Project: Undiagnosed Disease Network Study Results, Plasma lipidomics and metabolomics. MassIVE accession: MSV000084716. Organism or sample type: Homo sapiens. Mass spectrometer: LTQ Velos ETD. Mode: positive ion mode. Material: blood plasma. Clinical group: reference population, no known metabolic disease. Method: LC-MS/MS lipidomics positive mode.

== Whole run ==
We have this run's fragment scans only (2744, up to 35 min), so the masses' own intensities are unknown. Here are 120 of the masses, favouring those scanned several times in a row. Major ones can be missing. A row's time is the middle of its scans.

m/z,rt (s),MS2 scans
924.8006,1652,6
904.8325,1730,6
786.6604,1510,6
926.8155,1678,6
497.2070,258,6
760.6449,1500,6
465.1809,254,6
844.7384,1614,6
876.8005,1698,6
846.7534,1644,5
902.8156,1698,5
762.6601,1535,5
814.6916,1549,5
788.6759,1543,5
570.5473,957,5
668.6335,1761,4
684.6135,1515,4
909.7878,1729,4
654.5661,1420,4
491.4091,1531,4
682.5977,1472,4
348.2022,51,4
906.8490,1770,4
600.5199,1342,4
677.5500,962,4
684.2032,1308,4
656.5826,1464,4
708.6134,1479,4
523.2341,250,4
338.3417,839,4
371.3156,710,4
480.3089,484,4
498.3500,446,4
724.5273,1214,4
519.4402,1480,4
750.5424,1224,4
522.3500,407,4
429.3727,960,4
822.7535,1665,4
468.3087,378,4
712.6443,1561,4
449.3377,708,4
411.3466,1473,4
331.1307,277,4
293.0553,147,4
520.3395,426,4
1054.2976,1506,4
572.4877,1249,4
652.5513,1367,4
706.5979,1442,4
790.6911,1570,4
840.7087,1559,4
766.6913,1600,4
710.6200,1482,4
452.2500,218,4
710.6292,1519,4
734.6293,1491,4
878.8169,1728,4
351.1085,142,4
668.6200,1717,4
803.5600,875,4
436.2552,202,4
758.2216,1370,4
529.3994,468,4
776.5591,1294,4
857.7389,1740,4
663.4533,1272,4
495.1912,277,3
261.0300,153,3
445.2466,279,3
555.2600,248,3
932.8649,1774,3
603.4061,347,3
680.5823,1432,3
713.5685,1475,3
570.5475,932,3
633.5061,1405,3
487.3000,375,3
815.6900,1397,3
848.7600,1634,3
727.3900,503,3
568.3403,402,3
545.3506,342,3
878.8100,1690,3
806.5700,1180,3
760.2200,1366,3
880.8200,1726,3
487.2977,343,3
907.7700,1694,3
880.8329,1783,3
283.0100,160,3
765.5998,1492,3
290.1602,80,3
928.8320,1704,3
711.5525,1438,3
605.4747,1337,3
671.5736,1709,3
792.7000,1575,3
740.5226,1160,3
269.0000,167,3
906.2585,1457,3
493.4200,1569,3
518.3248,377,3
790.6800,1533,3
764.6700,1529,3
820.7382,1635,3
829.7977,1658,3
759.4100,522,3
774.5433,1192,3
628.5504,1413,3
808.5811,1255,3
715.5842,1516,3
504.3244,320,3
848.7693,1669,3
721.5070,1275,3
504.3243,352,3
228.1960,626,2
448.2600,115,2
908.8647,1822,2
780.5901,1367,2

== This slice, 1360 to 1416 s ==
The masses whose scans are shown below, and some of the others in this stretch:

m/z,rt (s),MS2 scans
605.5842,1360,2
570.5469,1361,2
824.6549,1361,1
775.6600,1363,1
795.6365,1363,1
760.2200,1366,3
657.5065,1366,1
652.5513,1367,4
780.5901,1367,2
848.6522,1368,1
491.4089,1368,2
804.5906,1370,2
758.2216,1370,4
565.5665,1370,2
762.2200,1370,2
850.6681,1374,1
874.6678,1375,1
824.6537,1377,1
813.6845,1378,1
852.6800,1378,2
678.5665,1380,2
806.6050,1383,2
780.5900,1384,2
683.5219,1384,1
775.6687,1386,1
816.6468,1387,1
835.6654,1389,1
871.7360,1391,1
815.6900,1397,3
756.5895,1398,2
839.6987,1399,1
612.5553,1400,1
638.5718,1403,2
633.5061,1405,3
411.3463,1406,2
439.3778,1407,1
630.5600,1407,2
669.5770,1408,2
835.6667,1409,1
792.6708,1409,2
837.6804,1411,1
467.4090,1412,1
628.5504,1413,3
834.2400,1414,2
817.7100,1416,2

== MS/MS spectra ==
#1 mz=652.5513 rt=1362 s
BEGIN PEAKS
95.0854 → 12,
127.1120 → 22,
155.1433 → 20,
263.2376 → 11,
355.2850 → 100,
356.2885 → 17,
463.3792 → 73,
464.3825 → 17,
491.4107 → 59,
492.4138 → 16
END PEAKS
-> Lipid: TG 36:2 (C39H70O6, [M+NH4]+). Sum composition; the individual chains are not resolved.
Peak assignments: 95.0854 = C7H11+ | 127.1120 = C8H15O+ | 155.1433 = C10H19O+ | 263.2376 = C18H31O+ | 355.2850 = C21H39O4+ | 463.3792 = C29H51O4+ loss of C10H23NO2 | 491.4107 = C31H55O4+ loss of C8H19NO2

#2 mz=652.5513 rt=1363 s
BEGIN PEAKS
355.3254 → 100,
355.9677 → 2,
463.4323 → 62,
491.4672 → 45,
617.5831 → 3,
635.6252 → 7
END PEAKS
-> Composition C39H74NO6+; not identified further. A better scan would help confirm this.

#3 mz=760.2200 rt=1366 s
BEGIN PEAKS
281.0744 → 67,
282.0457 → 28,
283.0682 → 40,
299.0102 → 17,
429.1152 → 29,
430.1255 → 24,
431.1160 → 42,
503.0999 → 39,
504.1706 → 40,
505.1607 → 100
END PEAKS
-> Likely siloxane background ion. A better scan would help confirm this. Confidence 0.93.

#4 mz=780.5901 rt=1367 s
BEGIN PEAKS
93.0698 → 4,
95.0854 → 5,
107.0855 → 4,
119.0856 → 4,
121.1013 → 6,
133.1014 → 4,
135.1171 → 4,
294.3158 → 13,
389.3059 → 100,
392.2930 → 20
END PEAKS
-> Composition C45H83NO7P+; not identified further. Confidence 1.00.
Peak assignments: 93.0698 = C7H9+ | 95.0854 = C7H11+ | 121.1013 = C9H13+ | 294.3158 = C20H40N+ | 389.3059 = C25H41O3+ | 392.2930 = C20H43NO4P+

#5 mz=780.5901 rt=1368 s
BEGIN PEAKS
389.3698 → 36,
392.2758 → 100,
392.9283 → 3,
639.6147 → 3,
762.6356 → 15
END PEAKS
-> Composition C45H83NO7P+; not identified further. A better scan would help confirm this.

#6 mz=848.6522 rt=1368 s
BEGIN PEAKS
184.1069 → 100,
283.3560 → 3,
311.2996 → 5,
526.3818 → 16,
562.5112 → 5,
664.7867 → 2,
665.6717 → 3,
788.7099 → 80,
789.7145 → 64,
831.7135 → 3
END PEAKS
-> Composition C50H91NO7P+; not identified further. A better scan would help confirm this. Much of the strong signal is not assigned to this ion.

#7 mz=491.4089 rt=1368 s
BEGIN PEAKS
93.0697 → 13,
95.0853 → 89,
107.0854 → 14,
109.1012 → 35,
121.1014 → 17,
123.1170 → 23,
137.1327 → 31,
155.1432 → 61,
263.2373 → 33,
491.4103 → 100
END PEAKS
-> Composition C31H55O4+; not identified further. Confidence 0.98.
Peak assignments: 93.0697 = C7H9+ | 95.0853 = C7H11+ | 107.0854 = C8H11+ | 109.1012 = C8H13+ | 121.1014 = C9H13+ | 123.1170 = C9H15+ | 137.1327 = C10H17+ | 155.1432 = C10H19O+ | 263.2373 = C18H31O+ | 491.4103 = precursor

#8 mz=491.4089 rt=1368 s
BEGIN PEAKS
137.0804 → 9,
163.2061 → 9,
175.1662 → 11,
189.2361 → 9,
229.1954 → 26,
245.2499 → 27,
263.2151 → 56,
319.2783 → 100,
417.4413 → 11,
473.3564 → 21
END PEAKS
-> Composition C31H55O4+; not identified further. A better scan would help confirm this.

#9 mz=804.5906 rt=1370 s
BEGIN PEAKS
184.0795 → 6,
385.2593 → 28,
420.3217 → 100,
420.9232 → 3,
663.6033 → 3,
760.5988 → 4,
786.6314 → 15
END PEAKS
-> Composition C47H83NO7P+; not identified further. A better scan would help confirm this. Confidence 0.98.
Peak assignments: 420.3217 = C26H44O4+•

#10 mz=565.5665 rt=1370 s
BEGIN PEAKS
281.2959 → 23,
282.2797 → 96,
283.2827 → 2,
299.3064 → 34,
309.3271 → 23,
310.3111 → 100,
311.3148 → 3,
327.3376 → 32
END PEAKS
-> Likely N-[2-(hexadecanoylamino)ethyl]octadecanamide, CCCCCCCCCCCCCCCCCC(=O)NCCNC(=O)CCCCCCCCCCCCCCC or a close isomer (C36H72N2O2, [M+H]+). Confidence 0.73.
Peak assignments: 281.2959 = C18H37N2+ | 282.2797 = C18H36NO+ | 299.3064 = C18H39N2O+ | 309.3271 = C20H41N2+ | 310.3111 = C20H40NO+ | 327.3376 = C20H43N2O+

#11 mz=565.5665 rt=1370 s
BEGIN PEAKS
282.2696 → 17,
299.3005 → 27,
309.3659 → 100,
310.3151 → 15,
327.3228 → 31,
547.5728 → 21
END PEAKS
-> Composition C36H73N2O2+; not identified further. A better scan would help confirm this. Much of the strong signal is not assigned to this ion.

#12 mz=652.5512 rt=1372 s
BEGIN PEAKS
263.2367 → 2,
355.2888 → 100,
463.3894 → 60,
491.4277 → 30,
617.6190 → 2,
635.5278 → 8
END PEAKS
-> Best ion formula, uncertain: C39H74NO6+. Confidence 0.71.
Peak assignments: 355.2888 = C24H37NO+• | 635.5278 = C39H71O6+ loss of NH3

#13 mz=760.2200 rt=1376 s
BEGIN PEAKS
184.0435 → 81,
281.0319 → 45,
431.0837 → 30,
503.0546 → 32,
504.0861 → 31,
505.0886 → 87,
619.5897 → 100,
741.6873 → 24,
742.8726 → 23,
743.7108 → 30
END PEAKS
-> Likely siloxane background ion. A better scan would help confirm this. Confidence 0.93.

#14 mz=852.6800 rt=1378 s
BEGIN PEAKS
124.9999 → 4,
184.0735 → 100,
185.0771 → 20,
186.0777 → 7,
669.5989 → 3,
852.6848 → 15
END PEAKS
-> Lipid: PC O-42:4 (C50H94NO7P, [M+H]+).
Peak assignments: 184.0735 = C5H15NO4P+ | 852.6848 = precursor

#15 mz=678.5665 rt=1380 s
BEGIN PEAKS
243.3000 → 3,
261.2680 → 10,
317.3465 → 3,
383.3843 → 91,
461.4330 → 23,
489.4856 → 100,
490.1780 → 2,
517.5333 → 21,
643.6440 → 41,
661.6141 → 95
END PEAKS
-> Composition C41H76NO6+; not identified further. A better scan would help confirm this. Much of the strong signal is not assigned to this ion.

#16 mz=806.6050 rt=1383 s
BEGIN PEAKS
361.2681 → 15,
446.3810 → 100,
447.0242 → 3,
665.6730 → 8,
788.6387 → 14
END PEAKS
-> Best ion formula, uncertain: C47H85NO7P+.

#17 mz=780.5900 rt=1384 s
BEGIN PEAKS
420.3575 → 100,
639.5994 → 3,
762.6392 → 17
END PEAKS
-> Composition C45H83NO7P+; not identified further. A better scan would help confirm this.

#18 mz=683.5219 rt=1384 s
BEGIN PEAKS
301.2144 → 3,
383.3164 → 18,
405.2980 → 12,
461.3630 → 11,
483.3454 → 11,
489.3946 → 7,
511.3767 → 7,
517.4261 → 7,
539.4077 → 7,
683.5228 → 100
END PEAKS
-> Best ion formula, uncertain: C41H72NaO6+.
Peak assignments: 301.2144 = C18H30NaO2+ | 383.3164 = C23H43O4+ | 405.2980 = C23H42NaO4+ | 461.3630 = C29H49O4+ | 483.3454 = C29H48NaO4+ | 489.3946 = C31H53O4+ loss of C10H19NaO2 | 511.3767 = C31H52NaO4+ loss of C10H20O2 | 517.4261 = C33H57O4+ loss of C8H15NaO2 | 539.4077 = C33H56NaO4+ loss of C8H16O2 | 683.5228 = precursor

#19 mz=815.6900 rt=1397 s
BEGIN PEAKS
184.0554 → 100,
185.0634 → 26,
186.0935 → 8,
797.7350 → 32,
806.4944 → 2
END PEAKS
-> Best ion formula, uncertain: C47H94N2O6P+. What was isolated is the M+2 isotope of that ion.

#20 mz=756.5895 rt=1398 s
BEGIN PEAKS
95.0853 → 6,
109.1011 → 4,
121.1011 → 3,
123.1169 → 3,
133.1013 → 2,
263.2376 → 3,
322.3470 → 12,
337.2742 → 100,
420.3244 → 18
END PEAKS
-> Composition C43H83NO7P+; not identified further. Confidence 1.00.
Peak assignments: 95.0853 = C7H11+ | 109.1011 = C8H13+ | 322.3470 = C22H44N+ | 337.2742 = C21H37O3+ | 420.3244 = C22H47NO4P+

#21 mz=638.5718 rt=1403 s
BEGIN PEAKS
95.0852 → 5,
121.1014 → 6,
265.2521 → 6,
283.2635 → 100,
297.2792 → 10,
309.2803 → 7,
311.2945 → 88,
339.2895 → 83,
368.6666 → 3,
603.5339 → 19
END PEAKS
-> The fragments point to diacylglycerol: DG 18:1_18:1, C39H72O5, [M+NH4]+.
Peak assignments: 95.0852 = C7H11+ | 121.1014 = C9H13+ | 265.2521 = C18H33O+ | 283.2635 = C18H35O2+ | 297.2792 = C19H37O2+ | 309.2803 = C20H37O2+ | 311.2945 = C20H39O2+ | 339.2895 = C21H39O3+ | 603.5339 = C39H71O4+ loss of H2O + NH3

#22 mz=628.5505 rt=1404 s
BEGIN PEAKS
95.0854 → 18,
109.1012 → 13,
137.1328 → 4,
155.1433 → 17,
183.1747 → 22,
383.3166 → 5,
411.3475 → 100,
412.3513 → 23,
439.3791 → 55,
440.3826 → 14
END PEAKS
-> Level 3: TG 34:0 | C37H70O6 | [M+NH4]+. Sum composition; the individual chains are not resolved.
Peak assignments: 95.0854 = C7H11+ | 109.1012 = C8H13+ | 155.1433 = C10H19O+ | 183.1747 = C12H23O+ | 383.3166 = C23H43O4+ | 411.3475 = C25H47O4+ | 439.3791 = C27H51O4+ loss of C10H23NO2

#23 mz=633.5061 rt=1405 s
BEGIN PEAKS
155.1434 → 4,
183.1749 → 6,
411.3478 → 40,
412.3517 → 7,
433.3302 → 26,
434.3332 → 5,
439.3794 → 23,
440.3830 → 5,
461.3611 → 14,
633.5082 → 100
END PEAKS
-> C37H70NaO6+; most likely C37H70O6 as [M+Na]+. No structure assigned. Confidence 0.96. Likely class: Glycerolipids.
Peak assignments: 155.1434 = C10H19O+ | 183.1749 = C12H23O+ | 411.3478 = C25H47O4+ | 433.3302 = C25H46NaO4+ | 439.3794 = C27H51O4+ loss of C10H19NaO2 | 461.3611 = C27H50NaO4+ loss of C10H20O2 | 633.5082 = precursor

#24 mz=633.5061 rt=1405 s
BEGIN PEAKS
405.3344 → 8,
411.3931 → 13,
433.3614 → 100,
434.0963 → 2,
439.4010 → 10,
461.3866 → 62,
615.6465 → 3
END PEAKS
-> Composition C37H70NaO6+; not identified further. A better scan would help confirm this.

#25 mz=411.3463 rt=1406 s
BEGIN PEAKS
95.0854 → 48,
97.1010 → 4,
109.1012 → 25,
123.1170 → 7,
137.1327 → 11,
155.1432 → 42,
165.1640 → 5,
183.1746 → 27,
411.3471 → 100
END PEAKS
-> Composition C25H47O4+; not identified further. Confidence 0.99.
Peak assignments: 95.0854 = C7H11+ | 97.1010 = C7H13+ | 109.1012 = C8H13+ | 123.1170 = C9H15+ | 137.1327 = C10H17+ | 155.1432 = C10H19O+ | 165.1640 = C12H21+ | 183.1746 = C12H23O+ | 411.3471 = precursor

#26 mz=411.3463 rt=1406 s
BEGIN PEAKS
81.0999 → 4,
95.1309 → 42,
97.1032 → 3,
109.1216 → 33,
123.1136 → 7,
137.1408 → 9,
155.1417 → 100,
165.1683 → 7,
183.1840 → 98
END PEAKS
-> Composition C25H47O4+; not identified further. A better scan would help confirm this.

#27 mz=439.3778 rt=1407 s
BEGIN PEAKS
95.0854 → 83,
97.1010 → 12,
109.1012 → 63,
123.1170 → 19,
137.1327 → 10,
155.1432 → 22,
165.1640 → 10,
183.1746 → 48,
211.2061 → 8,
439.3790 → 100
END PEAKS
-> Best ion formula, uncertain: C27H51O4+. Confidence 0.80.
Peak assignments: 95.0854 = C7H11+ | 97.1010 = C7H13+ | 109.1012 = C8H13+ | 123.1170 = C9H15+ | 137.1327 = C10H17+ | 155.1432 = C10H19O+ | 165.1640 = C12H21+ | 183.1746 = C12H23O+ | 211.2061 = C14H27O+ | 439.3790 = precursor

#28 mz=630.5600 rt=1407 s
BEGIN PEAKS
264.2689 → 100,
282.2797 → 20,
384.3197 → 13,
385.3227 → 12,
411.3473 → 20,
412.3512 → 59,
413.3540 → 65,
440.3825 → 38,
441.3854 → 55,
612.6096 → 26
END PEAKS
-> No confident match or formula.

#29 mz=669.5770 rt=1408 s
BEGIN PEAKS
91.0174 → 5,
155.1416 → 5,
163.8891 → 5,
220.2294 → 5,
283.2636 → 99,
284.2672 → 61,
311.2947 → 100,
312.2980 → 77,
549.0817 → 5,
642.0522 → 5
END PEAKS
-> Composition C39H77N2O6+; not identified further. This ion alone may not settle the call. Confidence 0.96.
Peak assignments: 283.2636 = C18H35O2+ | 311.2947 = C20H39O2+

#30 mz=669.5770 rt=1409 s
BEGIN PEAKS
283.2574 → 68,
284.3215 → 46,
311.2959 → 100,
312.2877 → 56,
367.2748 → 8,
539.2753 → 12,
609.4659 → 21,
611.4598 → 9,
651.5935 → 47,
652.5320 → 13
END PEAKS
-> Composition C39H77N2O6+; not identified further. This ion alone may not settle the call.

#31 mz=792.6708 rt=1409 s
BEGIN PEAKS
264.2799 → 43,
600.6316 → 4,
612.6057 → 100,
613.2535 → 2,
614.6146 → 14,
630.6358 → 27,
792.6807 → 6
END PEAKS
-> Probably HexCer 42:2;O2, C48H91NO8, as [M+H-H2O]+. A better scan would help confirm this. Confidence 0.76.

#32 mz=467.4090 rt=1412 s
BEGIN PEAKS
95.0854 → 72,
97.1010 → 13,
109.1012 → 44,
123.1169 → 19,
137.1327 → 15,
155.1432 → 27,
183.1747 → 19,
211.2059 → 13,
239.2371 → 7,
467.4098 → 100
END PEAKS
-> Best ion formula, uncertain: C29H55O4+. Confidence 0.66.
Peak assignments: 95.0854 = C7H11+ | 97.1010 = C7H13+ | 109.1012 = C8H13+ | 123.1169 = C9H15+ | 137.1327 = C10H17+ | 155.1432 = C10H19O+ | 183.1747 = C12H23O+ | 211.2059 = C14H27O+ | 239.2371 = C16H31O+ | 467.4098 = precursor

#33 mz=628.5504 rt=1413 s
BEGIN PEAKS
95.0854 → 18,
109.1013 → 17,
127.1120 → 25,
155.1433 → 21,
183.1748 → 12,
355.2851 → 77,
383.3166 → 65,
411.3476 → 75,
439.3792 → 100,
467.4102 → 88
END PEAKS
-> [M+NH4]+ of TG 34:0, C37H70O6 (rule-based lipid annotation). Only the total of carbons and double bonds is known.
Peak assignments: 95.0854 = C7H11+ | 109.1013 = C8H13+ | 127.1120 = C8H15O+ | 155.1433 = C10H19O+ | 183.1748 = C12H23O+ | 355.2851 = C21H39O4+ | 383.3166 = C23H43O4+ | 411.3476 = C25H47O4+ | 439.3792 = C27H51O4+ loss of C10H23NO2 | 467.4102 = C29H55O4+ loss of C8H19NO2

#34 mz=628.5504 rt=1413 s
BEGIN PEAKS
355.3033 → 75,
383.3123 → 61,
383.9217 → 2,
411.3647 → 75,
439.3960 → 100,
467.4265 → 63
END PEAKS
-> Composition C37H74NO6+; not identified further. A better scan would help confirm this.

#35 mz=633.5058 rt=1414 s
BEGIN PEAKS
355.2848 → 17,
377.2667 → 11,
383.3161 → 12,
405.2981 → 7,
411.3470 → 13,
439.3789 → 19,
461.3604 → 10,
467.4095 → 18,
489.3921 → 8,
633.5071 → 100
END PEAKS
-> Best ion formula, uncertain: C37H70NaO6+.
Peak assignments: 355.2848 = C21H39O4+ | 377.2667 = C21H38NaO4+ | 383.3161 = C23H43O4+ | 405.2981 = C23H42NaO4+ | 411.3470 = C25H47O4+ | 439.3789 = C27H51O4+ loss of C10H19NaO2 | 461.3604 = C27H50NaO4+ loss of C10H20O2 | 489.3921 = C29H54NaO4+ loss of C8H16O2 | 633.5071 = precursor

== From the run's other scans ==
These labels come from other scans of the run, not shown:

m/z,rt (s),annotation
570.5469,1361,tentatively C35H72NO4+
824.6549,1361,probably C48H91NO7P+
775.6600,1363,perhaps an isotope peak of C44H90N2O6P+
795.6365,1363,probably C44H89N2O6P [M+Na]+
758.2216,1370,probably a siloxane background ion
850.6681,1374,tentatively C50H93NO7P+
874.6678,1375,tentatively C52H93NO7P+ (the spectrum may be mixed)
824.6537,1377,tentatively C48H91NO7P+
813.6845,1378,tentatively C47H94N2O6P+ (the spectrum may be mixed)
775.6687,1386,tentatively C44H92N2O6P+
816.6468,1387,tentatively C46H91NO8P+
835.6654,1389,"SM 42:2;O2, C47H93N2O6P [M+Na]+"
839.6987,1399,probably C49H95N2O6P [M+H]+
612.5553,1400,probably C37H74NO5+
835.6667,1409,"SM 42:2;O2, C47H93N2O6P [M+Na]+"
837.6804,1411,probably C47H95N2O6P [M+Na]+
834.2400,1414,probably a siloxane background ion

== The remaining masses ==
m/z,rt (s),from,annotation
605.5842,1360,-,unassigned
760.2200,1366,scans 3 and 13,probably a siloxane background ion
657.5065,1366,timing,probably [M+Na]+ of the molecule that gives 652.5513 (TG 36:2)
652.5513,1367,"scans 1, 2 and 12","TG 36:2, C39H70O6 [M+NH4]+"
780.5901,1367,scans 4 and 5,C45H83NO7P+
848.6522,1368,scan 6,probably C50H91NO7P+ (the spectrum may be mixed)
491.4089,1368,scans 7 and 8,C31H55O4+
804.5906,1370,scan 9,probably C47H83NO7P+
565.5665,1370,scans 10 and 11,"likely N-[2-(hexadecanoylamino)ethyl]octadecanamide or an isomer, C36H72N2O2 [M+H]+, usually a lab contaminant"
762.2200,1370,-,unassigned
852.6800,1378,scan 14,"PC O-42:4, C50H94NO7P [M+H]+"
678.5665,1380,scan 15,probably C41H76NO6+ (the spectrum may be mixed)
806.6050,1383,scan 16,tentatively C47H85NO7P+
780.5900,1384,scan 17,probably C45H83NO7P+
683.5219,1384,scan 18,tentatively C41H72NaO6+
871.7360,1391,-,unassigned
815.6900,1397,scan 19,perhaps an isotope peak of C47H94N2O6P+
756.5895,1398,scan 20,C43H83NO7P+
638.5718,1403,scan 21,"DG 18:1_18:1, C39H72O5 [M+NH4]+"
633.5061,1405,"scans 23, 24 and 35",probably C37H70O6 [M+Na]+
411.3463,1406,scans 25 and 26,C25H47O4+
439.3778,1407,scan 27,tentatively C27H51O4+
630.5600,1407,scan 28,unassigned
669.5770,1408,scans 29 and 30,probably C39H77N2O6+
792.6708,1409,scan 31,"likely HexCer 42:2;O2, C48H91NO8 [M+H-H2O]+"
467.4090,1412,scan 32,tentatively C29H55O4+
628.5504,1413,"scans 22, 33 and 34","TG 34:0, C37H70O6 [M+NH4]+"
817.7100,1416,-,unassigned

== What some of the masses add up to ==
- At 1367 s, 2 masses probably come from one molecule, TG 36:2 (C39H70O6): 652.5513 [M+NH4]+ and 657.5065 [M+Na]+.